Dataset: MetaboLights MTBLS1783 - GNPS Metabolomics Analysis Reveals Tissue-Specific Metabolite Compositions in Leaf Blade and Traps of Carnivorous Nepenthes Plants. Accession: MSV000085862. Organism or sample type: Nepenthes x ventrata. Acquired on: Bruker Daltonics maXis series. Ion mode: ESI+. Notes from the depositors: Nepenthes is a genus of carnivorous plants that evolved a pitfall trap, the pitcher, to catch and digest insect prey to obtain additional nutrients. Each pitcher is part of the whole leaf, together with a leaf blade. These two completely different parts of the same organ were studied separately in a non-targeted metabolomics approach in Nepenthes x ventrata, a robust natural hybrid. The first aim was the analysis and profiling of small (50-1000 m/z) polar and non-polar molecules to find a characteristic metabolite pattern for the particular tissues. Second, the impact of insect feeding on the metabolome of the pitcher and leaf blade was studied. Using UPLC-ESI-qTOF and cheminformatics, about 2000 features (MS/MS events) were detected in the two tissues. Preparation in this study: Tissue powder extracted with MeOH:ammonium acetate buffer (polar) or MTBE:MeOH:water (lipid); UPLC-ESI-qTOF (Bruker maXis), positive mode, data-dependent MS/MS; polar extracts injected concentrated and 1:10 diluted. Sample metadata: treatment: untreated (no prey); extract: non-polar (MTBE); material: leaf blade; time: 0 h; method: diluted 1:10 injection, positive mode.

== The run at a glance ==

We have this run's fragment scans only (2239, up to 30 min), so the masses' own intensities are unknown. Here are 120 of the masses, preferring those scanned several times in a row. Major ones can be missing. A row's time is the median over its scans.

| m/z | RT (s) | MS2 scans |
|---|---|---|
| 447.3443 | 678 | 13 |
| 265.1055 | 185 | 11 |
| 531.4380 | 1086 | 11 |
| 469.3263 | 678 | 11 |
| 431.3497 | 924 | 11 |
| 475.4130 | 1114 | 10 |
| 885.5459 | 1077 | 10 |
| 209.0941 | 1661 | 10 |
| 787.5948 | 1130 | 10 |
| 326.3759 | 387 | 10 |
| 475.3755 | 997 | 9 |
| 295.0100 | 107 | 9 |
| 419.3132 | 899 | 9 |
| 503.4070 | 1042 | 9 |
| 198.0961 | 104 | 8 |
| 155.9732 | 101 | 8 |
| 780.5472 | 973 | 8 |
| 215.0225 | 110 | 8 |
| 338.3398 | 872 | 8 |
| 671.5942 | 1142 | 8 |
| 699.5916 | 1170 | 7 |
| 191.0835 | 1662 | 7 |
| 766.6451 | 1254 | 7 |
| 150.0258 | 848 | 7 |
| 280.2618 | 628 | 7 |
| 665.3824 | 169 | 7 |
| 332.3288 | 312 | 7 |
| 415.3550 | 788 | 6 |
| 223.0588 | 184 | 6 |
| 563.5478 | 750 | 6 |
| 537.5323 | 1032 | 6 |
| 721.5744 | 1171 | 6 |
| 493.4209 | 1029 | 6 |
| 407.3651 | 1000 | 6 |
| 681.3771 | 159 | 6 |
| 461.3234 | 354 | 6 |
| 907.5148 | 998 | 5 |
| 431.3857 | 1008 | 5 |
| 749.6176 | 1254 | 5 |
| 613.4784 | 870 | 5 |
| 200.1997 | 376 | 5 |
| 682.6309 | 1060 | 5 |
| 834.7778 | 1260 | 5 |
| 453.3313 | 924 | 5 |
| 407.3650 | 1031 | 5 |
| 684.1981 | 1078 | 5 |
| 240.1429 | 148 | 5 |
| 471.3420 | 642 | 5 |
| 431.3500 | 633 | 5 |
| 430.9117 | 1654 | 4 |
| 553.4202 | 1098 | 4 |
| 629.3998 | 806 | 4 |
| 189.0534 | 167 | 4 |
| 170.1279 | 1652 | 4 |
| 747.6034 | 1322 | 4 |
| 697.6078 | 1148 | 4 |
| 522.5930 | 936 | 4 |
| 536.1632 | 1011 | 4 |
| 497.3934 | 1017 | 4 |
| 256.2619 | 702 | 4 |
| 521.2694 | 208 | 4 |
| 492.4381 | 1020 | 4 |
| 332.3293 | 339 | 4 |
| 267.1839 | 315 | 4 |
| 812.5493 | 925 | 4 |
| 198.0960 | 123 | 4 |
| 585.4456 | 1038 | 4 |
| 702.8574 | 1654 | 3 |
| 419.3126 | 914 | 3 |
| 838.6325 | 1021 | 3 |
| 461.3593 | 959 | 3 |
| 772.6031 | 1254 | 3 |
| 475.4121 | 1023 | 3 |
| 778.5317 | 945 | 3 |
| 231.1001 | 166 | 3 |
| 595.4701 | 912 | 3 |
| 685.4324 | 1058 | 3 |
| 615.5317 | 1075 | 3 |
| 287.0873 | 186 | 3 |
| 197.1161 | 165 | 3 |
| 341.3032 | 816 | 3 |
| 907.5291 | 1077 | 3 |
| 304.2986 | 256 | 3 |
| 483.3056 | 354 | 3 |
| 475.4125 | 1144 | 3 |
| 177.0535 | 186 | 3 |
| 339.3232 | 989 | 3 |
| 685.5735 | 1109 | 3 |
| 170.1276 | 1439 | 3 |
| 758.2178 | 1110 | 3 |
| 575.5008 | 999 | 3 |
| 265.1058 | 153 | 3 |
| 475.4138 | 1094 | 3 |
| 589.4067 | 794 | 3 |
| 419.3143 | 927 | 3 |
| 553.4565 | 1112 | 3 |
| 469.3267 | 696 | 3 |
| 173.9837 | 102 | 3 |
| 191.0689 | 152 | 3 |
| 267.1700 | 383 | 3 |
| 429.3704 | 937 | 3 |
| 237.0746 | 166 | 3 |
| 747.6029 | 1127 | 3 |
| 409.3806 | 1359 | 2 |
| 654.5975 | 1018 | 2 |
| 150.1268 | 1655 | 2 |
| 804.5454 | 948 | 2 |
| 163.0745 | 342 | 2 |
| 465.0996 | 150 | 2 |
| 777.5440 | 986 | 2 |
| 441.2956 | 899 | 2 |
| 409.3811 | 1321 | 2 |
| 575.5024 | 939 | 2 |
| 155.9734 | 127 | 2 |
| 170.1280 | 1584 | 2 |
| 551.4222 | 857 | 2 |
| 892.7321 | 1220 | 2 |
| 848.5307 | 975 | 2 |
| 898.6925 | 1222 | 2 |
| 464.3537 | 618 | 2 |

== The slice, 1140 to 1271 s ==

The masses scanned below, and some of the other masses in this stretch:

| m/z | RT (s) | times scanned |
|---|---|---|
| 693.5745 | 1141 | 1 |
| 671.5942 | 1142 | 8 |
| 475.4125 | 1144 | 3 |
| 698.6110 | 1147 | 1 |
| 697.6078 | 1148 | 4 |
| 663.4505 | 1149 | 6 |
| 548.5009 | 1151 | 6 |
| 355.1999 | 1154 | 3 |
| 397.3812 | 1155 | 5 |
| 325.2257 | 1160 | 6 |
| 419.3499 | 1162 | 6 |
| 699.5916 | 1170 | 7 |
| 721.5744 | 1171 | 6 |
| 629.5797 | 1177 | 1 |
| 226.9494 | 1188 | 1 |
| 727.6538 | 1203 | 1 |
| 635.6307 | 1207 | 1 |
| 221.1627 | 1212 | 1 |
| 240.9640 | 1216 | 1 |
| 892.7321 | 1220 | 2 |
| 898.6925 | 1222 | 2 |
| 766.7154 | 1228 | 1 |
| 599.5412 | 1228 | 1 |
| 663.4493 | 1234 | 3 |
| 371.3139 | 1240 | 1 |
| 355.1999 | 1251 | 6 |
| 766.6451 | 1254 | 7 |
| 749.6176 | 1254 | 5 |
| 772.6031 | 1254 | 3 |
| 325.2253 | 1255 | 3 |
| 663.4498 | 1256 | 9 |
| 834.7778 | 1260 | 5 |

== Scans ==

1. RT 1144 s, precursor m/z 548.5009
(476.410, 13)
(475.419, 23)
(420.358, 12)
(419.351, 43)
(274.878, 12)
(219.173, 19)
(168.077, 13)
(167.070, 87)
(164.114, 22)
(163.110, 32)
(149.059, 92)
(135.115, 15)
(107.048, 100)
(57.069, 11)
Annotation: [M+NH4]+ of C35H62O3; a weak lead is Irganox 1076, CCCCCCCCCCCCCCCCCCOC(=O)CCc1cc(C(C)(C)C)c(O)c(C(C)(C)C)c1 or something close to it. Class: Fatty Acyls.
Peak assignments: 476.410 C30H54NO3+; 420.358 C27H48O3+•; 419.351 C27H47O3+; 219.173 C15H23O+; 168.077 C9H12O3+•; 167.070 C9H11O3+; 149.059 C9H9O2+; 107.048 C7H7O+; 57.069 C4H9+

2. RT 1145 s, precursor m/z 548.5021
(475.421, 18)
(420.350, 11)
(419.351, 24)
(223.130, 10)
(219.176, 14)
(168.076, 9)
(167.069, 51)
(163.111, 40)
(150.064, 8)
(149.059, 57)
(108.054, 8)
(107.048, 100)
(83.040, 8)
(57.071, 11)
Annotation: [M+NH4]+ of C35H62O3; a weak lead is Irganox 1076, CCCCCCCCCCCCCCCCCCOC(=O)CCc1cc(C(C)(C)C)c(O)c(C(C)(C)C)c1 or something close to it. Class: Fatty Acyls. This scan alone may not settle the call.
Peak assignments: 419.351 C27H47O3+; 163.111 C11H15O+; 149.059 C9H9O2+; 107.048 C7H7O+

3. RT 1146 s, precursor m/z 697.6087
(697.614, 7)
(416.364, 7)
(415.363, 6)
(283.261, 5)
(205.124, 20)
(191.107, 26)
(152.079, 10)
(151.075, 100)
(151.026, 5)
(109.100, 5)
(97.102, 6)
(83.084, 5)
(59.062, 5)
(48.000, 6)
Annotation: Ion formula probably C46H81O4+.
Peak assignments: 697.614 precursor; 191.107 C12H15O2+; 151.075 C9H11O2+; 83.084 C6H11+

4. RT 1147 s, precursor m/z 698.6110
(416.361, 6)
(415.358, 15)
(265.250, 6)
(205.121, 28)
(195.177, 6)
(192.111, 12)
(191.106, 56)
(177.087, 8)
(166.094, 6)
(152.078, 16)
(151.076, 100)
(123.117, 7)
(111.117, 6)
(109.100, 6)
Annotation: Fragments with one fitting formula: 151.076 C9H11O2+, 123.117 C9H15+, 111.117 C8H15+. No confident formula. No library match.

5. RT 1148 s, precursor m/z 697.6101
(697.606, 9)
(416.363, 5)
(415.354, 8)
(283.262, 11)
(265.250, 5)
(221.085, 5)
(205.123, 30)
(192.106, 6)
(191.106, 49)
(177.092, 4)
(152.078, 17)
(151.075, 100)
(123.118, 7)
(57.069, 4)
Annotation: Ion formula probably C46H81O4+.
Peak assignments: 697.606 precursor; 415.354 C28H47O2+; 283.262 C18H35O2+; 191.106 C12H15O2+; 151.075 C9H11O2+; 57.069 C4H9+

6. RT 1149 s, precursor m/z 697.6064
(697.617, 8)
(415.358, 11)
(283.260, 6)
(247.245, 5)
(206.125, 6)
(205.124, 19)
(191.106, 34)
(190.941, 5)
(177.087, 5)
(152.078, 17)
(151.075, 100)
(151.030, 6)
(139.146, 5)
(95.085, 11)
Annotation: Fragments with one fitting formula: 151.075 C9H11O2+, 95.085 C7H11+. No confident formula. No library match.

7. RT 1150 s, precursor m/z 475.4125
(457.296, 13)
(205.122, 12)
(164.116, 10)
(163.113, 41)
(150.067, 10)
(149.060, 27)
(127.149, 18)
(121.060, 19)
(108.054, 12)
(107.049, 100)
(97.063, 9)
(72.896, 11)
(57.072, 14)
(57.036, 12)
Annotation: Ion formula probably C31H55O3+.

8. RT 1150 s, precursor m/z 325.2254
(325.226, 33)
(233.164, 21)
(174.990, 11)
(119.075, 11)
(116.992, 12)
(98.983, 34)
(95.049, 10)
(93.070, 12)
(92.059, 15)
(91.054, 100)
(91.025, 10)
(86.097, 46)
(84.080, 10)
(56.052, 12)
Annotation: Likely Denatonium, CC[N+](CC)(CC(=O)Nc1c(C)cccc1C)Cc1ccccc1 (C21H29N2O, [M]+). This scan alone may not settle the call.
Chance of each structure for C21H29N2O [M]+: Denatonium, CC[N+](CC)(CC(=O)Nc1c(C)cccc1C)Cc1ccccc1 (84%); other (16%)
Peak assignments: 325.226 precursor; 233.164 C14H21N2O+; 95.049 C6H7O+; 93.070 C7H9+; 91.054 C7H7+ benzyl/tropylium; 86.097 C5H12N+; 84.080 C5H10N+

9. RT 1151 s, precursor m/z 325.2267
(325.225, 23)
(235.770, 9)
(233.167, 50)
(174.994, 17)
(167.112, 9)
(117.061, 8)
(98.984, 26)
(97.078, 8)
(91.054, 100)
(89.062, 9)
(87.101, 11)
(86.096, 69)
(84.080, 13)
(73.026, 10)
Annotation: Ion formula probably C21H29N2O+. This scan alone may not settle the call.
Peak assignments: 325.225 precursor; 91.054 C7H7+; 86.096 C5H12N+; 84.080 C5H10N+

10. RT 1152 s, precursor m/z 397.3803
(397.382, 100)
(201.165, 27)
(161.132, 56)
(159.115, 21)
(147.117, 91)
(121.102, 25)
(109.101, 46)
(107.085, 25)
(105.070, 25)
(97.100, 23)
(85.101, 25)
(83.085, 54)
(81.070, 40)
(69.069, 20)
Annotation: The ion is C29H49+.

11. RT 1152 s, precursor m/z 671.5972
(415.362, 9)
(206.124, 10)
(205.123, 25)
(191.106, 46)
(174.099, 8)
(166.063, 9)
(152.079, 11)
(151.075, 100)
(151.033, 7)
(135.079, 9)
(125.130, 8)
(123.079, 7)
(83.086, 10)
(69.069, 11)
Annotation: Fragments with one fitting formula: 151.075 C9H11O2+. No confident formula. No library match.

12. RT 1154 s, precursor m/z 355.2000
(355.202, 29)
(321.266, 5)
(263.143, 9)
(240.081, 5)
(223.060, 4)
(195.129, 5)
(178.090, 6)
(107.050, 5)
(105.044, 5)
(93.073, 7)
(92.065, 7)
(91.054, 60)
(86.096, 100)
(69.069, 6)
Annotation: Tentative formulas, best first: C21H27N2O3+ 0.65. Top candidate: [M+H]+ of C21H26N2O3. Under C21H27N2O3+: assigned ions: 263.143 C19H19O+, 105.044 C6H5N2+, 91.054 C7H7+, 86.096 C5H12N+, 69.069 C5H9+. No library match.

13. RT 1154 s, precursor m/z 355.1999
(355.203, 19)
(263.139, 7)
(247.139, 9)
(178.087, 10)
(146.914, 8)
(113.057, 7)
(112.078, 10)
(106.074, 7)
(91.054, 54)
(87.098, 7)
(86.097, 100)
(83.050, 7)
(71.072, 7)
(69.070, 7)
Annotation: Fragments with one fitting formula: 91.054 C7H7+, 86.097 C5H12N+, 69.070 C5H9+. Possible markers: 91.054 (benzyl or tropylium), 86.097 (leucine or isoleucine immonium). Tentative formulas, best first: C21H27N2O3+ 0.46. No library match.

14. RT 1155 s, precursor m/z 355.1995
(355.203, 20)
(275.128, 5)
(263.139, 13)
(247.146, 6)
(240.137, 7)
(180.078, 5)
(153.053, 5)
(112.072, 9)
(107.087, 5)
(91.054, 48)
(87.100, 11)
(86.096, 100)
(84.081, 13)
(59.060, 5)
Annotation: Tentative formulas, best first: C21H27N2O3+ 0.58. Top candidate: [M+H]+ of C21H26N2O3. Under C21H27N2O3+: peaks explained: 263.139 C14H19N2O3+, 240.137 C16H18NO+, 91.054 C7H7+, 86.096 C5H12N+, 84.081 C5H10N+, 59.060 C2H7N2+. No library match.

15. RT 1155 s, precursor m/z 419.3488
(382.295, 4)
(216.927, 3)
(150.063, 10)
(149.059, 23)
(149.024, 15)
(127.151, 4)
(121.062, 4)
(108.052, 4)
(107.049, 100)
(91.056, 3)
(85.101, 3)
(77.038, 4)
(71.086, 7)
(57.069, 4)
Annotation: Ion C27H47O3+, likely [M+H]+ of C27H46O3; structure open. This scan alone may not settle the call.
Chance of each structure for C27H46O3 [M+H]+: octadecyl 3-(4-hydroxyphenyl)propanoate, CCCCCCCCCCCCCCCCCCOC(=O)CCc1ccc(O)cc1 (30%); 3-(4-octadecoxyphenyl)propanoic acid, CCCCCCCCCCCCCCCCCCOc1ccc(CCC(=O)O)cc1 (3%); other (67%)
Peak assignments: 149.059 C9H9O2+; 107.049 C7H7O+; 77.038 C6H5+; 71.086 C5H11+; 57.069 C4H9+

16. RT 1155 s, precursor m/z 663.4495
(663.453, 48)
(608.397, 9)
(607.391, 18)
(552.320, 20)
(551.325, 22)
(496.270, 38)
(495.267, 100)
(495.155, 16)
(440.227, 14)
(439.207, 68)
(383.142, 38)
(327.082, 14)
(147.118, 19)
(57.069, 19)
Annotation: The ion is C42H64O4P+.

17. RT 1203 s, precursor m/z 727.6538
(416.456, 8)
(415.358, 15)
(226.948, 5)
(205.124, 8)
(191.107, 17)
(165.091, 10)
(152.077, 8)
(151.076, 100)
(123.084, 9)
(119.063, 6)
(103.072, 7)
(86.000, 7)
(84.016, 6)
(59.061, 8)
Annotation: Fragments with one fitting formula: 165.091 C10H13O2+, 151.076 C9H11O2+, 59.061 C2H7N2+. No confident formula. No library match.

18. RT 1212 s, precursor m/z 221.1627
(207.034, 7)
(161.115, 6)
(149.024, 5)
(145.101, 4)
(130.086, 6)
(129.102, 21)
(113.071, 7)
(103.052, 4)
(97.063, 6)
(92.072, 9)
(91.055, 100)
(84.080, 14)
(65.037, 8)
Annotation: The ion is C13H21N2O+.
Peak assignments: 129.102 C6H13N2O+; 113.071 C5H9N2O+; 91.055 C7H7+; 84.080 C5H10N+

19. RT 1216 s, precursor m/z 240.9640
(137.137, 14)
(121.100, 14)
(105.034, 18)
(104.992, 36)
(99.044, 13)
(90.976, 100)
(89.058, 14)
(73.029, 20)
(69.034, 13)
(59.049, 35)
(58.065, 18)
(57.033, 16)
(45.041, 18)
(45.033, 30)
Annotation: Fragments with one fitting formula: 57.033 C3H5O+. No confident formula. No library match.

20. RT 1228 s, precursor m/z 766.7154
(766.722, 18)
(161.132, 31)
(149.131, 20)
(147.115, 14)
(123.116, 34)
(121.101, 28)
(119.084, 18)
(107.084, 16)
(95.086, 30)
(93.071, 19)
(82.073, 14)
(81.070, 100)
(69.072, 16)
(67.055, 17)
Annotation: Fragments with one fitting formula: 161.132 C12H17+, 123.116 C9H15+, 121.101 C9H13+, 81.070 C6H9+. No confident formula. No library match.

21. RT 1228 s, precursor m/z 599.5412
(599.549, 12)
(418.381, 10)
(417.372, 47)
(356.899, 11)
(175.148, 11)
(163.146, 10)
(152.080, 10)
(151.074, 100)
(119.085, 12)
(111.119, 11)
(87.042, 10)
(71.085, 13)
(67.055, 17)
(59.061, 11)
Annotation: Fragments with one fitting formula: 119.085 C9H11+, 71.085 C5H11+, 59.061 C2H7N2+. No confident formula. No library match.

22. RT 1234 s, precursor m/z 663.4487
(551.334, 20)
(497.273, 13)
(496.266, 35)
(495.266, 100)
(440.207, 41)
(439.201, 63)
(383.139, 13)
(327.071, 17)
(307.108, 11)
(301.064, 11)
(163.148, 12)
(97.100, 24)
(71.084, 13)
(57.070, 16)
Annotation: The ion is C42H64O4P+. Class: Organic phosphoric acids and derivatives.
Chance of each structure for C42H63O4P [M+H]+: Tris(2,4-di-tert-butylphenyl)phosphate, CC(C)(C)c1ccc(OP(=O)(Oc2ccc(C(C)(C)C)cc2C(C)(C)C)Oc2ccc(C(C)(C)C)cc2C(C)(C)C)c(C(C)(C)C)c1 (15%); tris(2,6-ditert-butylphenyl) phosphate, CC(C)(C)c1cccc(C(C)(C)C)c1OP(=O)(Oc1c(C(C)(C)C)cccc1C(C)(C)C)Oc1c(C(C)(C)C)cccc1C(C)(C)C (3%); other (82%)
Peak assignments: 495.266 C30H40O4P+; 439.201 C26H32O4P+; 383.139 C22H24O4P+; 307.108 C16H20O4P+; 163.148 C12H19+; 97.100 C7H13+; 57.070 C4H9+

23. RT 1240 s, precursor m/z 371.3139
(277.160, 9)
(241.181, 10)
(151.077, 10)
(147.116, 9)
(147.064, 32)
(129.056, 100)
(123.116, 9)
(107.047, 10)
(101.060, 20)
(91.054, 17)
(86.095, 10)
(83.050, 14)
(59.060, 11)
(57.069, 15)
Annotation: Fragments with one fitting formula: 147.116 C11H15+, 123.116 C9H15+, 101.060 C5H9O2+, 91.054 C7H7+, 59.060 C2H7N2+, 57.069 C4H9+. Possible markers: 91.054 (benzyl or tropylium). No confident formula. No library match.

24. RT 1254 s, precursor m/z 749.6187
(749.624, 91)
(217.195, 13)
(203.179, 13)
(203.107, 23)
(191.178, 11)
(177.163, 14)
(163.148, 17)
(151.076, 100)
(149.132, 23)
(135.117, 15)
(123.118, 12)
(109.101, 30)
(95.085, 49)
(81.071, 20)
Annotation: Ion formula probably C53H81O2+. Class: Prenol lipids.
Chance of each structure for C53H80O2 [M+H]+: Plastoquinone, CC(C)=CCCC(C)=CCCC(C)=CCCC(C)=CCCC(C)=CCCC(C)=CCCC(C)=CCCC(C)=CCCC(C)=CCC1=CC(=O)C(C)=C(C)C1=O (23%); CC(C)=CCCC(C)=CCCC(C)=CCCC(C)=CCCC(C)=CCCC=C(C)CCC(C)=CCCC(C)=CCCC(C)=CCC1=CC(=O)C(C)=C(C)C1=O (4%); other (73%)
Peak assignments: 749.624 precursor; 217.195 C16H25+; 203.179 C15H23+; 203.107 C13H15O2+; 191.178 C14H23+; 177.163 C13H21+; 163.148 C12H19+; 151.076 C9H11O2+; 149.132 C11H17+; 135.117 C10H15+; 109.101 C8H13+; 95.085 C7H11+; 81.071 C6H9+

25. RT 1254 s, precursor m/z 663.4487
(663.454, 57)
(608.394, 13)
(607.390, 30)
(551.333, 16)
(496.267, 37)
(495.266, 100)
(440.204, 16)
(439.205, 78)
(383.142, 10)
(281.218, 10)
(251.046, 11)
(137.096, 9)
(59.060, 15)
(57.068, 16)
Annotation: The ion is C42H64O4P+. This scan alone may not settle the call.

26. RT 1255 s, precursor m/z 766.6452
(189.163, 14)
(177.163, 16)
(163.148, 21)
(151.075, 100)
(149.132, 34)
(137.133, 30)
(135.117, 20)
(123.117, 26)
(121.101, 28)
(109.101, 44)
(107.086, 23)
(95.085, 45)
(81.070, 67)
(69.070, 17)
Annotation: [M+NH4]+ of C53H80O2; best candidate, uncertain: Plastoquinone, CC(C)=CCCC(C)=CCCC(C)=CCCC(C)=CCCC(C)=CCCC(C)=CCCC(C)=CCCC(C)=CCCC(C)=CCC1=CC(=O)C(C)=C(C)C1=O.
Chance of each structure for C53H80O2 [M+NH4]+: Plastoquinone, CC(C)=CCCC(C)=CCCC(C)=CCCC(C)=CCCC(C)=CCCC(C)=CCCC(C)=CCCC(C)=CCCC(C)=CCC1=CC(=O)C(C)=C(C)C1=O (66%); other (34%)
Peak assignments: 189.163 C14H21+; 177.163 C13H21+; 163.148 C12H19+; 151.075 C9H11O2+; 149.132 C11H17+; 137.133 C10H17+; 135.117 C10H15+; 123.117 C9H15+; 121.101 C9H13+; 109.101 C8H13+; 107.086 C8H11+; 95.085 C7H11+; 81.070 C6H9+; 69.070 C5H9+

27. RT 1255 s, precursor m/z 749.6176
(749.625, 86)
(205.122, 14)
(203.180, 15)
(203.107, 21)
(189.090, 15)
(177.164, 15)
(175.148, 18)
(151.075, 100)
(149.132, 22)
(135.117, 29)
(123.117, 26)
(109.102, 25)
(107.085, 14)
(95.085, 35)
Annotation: Elutes with scan 26, and the two masses fit one molecule, C53H80O2, as [M+NH4]+ there and [M+H]+ here. The ion is then C53H81O2+.
Chance of each structure for C53H80O2 [M+H]+: Plastoquinone, CC(C)=CCCC(C)=CCCC(C)=CCCC(C)=CCCC(C)=CCCC(C)=CCCC(C)=CCCC(C)=CCCC(C)=CCC1=CC(=O)C(C)=C(C)C1=O (23%); CC(C)=CCCC(C)=CCCC(C)=CCCC(C)=CCCC(C)=CCCC=C(C)CCC(C)=CCCC(C)=CCCC(C)=CCC1=CC(=O)C(C)=C(C)C1=O (4%); other (73%)
Peak assignments: 749.625 precursor; 205.122 C13H17O2+; 203.107 C13H15O2+; 189.090 C12H13O2+; 177.164 C13H21+; 175.148 C13H19+; 151.075 C9H11O2+; 149.132 C11H17+; 135.117 C10H15+; 123.117 C9H15+; 109.102 C8H13+; 107.085 C8H11+; 95.085 C7H11+

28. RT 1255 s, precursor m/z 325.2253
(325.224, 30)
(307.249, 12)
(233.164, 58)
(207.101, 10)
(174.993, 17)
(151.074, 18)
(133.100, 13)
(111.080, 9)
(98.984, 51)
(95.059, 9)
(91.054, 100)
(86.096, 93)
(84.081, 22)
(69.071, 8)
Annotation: Likely Denatonium, CC[N+](CC)(CC(=O)Nc1c(C)cccc1C)Cc1ccccc1 (C21H29N2O, [M]+).
Chance of each structure for C21H29N2O [M]+: Denatonium, CC[N+](CC)(CC(=O)Nc1c(C)cccc1C)Cc1ccccc1 (86%); other (14%)
Peak assignments: 325.224 precursor; 233.164 C14H21N2O+; 133.100 C10H13+; 111.080 C7H11O+; 91.054 C7H7+ benzyl/tropylium; 86.096 C5H12N+; 84.081 C5H10N+

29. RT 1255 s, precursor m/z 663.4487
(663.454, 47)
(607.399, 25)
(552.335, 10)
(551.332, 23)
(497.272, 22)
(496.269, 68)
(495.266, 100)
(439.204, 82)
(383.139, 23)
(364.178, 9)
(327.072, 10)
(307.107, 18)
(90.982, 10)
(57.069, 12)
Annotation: Likely Tris(2,4-di-tert-butylphenyl)phosphate, CC(C)(C)c1ccc(OP(=O)(Oc2ccc(C(C)(C)C)cc2C(C)(C)C)Oc2ccc(C(C)(C)C)cc2C(C)(C)C)c(C(C)(C)C)c1 (C42H63O4P, [M+H]+).
Chance of each structure for C42H63O4P [M+H]+: Tris(2,4-di-tert-butylphenyl)phosphate, CC(C)(C)c1ccc(OP(=O)(Oc2ccc(C(C)(C)C)cc2C(C)(C)C)Oc2ccc(C(C)(C)C)cc2C(C)(C)C)c(C(C)(C)C)c1 (78%); other (22%)
Peak assignments: 663.454 precursor; 495.266 C30H40O4P+; 439.204 C26H32O4P+; 383.139 C22H24O4P+; 57.069 C4H9+

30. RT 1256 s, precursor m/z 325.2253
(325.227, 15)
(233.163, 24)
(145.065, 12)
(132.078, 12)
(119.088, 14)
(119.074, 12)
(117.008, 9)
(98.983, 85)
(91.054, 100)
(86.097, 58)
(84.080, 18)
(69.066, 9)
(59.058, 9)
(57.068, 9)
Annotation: Likely Denatonium, CC[N+](CC)(CC(=O)Nc1c(C)cccc1C)Cc1ccccc1 (C21H29N2O, [M]+). This scan alone may not settle the call.
Chance of each structure for C21H29N2O [M]+: Denatonium, CC[N+](CC)(CC(=O)Nc1c(C)cccc1C)Cc1ccccc1 (84%); other (16%)
Peak assignments: 325.227 precursor; 145.065 C10H9O+; 91.054 C7H7+ benzyl/tropylium; 86.097 C5H12N+; 84.080 C5H10N+

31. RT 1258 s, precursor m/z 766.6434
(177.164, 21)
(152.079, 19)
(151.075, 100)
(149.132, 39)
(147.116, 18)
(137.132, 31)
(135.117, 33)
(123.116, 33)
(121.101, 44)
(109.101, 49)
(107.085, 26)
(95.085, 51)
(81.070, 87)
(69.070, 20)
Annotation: [M+NH4]+ of C53H80O2; best candidate, uncertain: Plastoquinone, CC(C)=CCCC(C)=CCCC(C)=CCCC(C)=CCCC(C)=CCCC(C)=CCCC(C)=CCCC(C)=CCCC(C)=CCC1=CC(=O)C(C)=C(C)C1=O. Class: Prenol lipids.
Chance of each structure for C53H80O2 [M+NH4]+: Plastoquinone, CC(C)=CCCC(C)=CCCC(C)=CCCC(C)=CCCC(C)=CCCC(C)=CCCC(C)=CCCC(C)=CCCC(C)=CCC1=CC(=O)C(C)=C(C)C1=O (66%); other (34%)
Peak assignments: 177.164 C13H21+; 151.075 C9H11O2+; 149.132 C11H17+; 147.116 C11H15+; 137.132 C10H17+; 135.117 C10H15+; 123.116 C9H15+; 121.101 C9H13+; 109.101 C8H13+; 107.085 C8H11+; 95.085 C7H11+; 81.070 C6H9+; 69.070 C5H9+

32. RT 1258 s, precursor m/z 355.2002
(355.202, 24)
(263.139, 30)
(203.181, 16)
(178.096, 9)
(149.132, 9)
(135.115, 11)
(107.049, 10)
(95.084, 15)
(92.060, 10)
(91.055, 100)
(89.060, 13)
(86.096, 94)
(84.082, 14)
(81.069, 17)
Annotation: Ion formula probably C21H27N2O3+.
Peak assignments: 355.202 precursor; 263.139 C14H19N2O3+; 149.132 C11H17+; 107.049 C7H7O+; 91.055 C7H7+; 86.096 C5H12N+; 81.069 C6H9+

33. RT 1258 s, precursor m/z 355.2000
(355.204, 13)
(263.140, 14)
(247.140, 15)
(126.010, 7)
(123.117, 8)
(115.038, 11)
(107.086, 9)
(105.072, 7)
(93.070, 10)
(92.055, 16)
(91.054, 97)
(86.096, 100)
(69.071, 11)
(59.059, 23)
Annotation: Ion formula probably C21H27N2O3+. This scan alone may not settle the call.
Peak assignments: 355.204 precursor; 123.117 C9H15+; 115.038 C5H7O3+; 107.086 C8H11+; 93.070 C7H9+; 91.054 C7H7+; 86.096 C5H12N+; 59.059 C2H7N2+

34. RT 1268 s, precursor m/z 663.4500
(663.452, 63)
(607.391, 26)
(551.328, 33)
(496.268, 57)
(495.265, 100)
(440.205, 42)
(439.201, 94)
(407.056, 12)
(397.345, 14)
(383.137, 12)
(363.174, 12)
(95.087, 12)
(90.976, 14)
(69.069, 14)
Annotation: [M+H]+ of C42H63O4P; a weak lead is Tris(2,4-di-tert-butylphenyl)phosphate, CC(C)(C)c1ccc(OP(=O)(Oc2ccc(C(C)(C)C)cc2C(C)(C)C)Oc2ccc(C(C)(C)C)cc2C(C)(C)C)c(C(C)(C)C)c1 or something close to it.
Chance of each structure for C42H63O4P [M+H]+: Tris(2,4-di-tert-butylphenyl)phosphate, CC(C)(C)c1ccc(OP(=O)(Oc2ccc(C(C)(C)C)cc2C(C)(C)C)Oc2ccc(C(C)(C)C)cc2C(C)(C)C)c(C(C)(C)C)c1 (32%); CC(C)(C)c1cc(OP(=O)(Oc2ccc(C(C)(C)C)cc2C(C)(C)C)Oc2ccc(C(C)(C)C)cc2C(C)(C)C)cc(C(C)(C)C)c1 (4%); tris(2,5-ditert-butylphenyl) phosphate, CC(C)(C)c1ccc(C(C)(C)C)c(OP(=O)(Oc2cc(C(C)(C)C)ccc2C(C)(C)C)Oc2cc(C(C)(C)C)ccc2C(C)(C)C)c1 (3%); other (61%)
Peak assignments: 663.452 precursor; 607.391 C38H56O4P+; 551.328 C34H48O4P+; 495.265 C30H40O4P+; 439.201 C26H32O4P+; 397.345 C28H45O+; 363.174 C27H23O+; 69.069 C5H9+

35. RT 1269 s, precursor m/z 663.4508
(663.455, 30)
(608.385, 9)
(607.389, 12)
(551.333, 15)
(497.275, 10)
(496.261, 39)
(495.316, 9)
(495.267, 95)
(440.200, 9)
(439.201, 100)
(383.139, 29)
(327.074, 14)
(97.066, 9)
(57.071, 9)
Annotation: The ion is C42H64O4P+. This scan alone may not settle the call.

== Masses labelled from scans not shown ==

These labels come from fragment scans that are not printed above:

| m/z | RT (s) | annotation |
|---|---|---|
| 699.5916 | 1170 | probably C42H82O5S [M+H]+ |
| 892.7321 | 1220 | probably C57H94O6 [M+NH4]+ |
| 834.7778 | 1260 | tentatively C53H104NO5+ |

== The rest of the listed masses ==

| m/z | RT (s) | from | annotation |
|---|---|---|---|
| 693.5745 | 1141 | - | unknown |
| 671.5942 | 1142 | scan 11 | unknown |
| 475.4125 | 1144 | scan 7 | tentatively C31H55O3+ |
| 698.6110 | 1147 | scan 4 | unknown |
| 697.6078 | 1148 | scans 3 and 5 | tentatively C46H81O4+ |
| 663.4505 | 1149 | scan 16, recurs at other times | probably C42H64O4P+ (perhaps background, or a peak's tail) |
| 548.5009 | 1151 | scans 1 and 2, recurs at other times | tentatively Irganox 1076 or an isomer, C35H62O3 [M+NH4]+, usually a lab contaminant (perhaps background, or a peak's tail) |
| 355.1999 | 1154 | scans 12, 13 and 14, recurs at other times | unknown (perhaps background, or a peak's tail) |
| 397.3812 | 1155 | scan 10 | probably C29H49+ |
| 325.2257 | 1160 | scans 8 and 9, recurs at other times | likely Denatonium, C21H29N2O [M]+, usually a lab contaminant (perhaps background, or a peak's tail) |
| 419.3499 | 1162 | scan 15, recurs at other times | probably C27H46O3 [M+H]+ (perhaps background, or a peak's tail) |
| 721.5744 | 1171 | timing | probably [M+Na]+ of the molecule that gives 699.5916 (C42H82O5S) |
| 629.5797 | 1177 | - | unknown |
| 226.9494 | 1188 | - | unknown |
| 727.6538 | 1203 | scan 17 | unknown |
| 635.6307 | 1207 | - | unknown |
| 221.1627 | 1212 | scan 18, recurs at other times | C13H21N2O+ (perhaps background, or a peak's tail) |
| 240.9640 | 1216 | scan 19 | unknown |
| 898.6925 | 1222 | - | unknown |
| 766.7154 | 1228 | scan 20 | unknown |
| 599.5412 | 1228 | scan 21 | unknown |
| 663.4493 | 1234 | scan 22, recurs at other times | C42H64O4P+ (perhaps background, or a peak's tail) |
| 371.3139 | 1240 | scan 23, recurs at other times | unknown (perhaps background, or a peak's tail) |
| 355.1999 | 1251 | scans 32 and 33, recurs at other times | tentatively C21H27N2O3+ (perhaps background, or a peak's tail) |
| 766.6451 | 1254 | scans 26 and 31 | tentatively Plastoquinone, C53H80O2 [M+NH4]+ |
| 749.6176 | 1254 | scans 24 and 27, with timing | probably [M+H]+ of the molecule that gives 766.6451 (tentatively Plastoquinone) |
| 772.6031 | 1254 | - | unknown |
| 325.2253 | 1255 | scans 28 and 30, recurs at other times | likely Denatonium, C21H29N2O [M]+, usually a lab contaminant (perhaps background, or a peak's tail) |
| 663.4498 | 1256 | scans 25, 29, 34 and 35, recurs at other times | likely Tris(2,4-di-tert-butylphenyl)phosphate, C42H63O4P [M+H]+, usually a lab contaminant (perhaps background, or a peak's tail) |

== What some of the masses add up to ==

- At 1170 s, 2 masses probably come from one molecule, C42H82O5S: 699.5916 [M+H]+ and 721.5744 [M+Na]+.
- At 1254 s, 2 masses probably come from one molecule, tentatively Plastoquinone (C53H80O2): 766.6451 [M+NH4]+ and 749.6176 [M+H]+.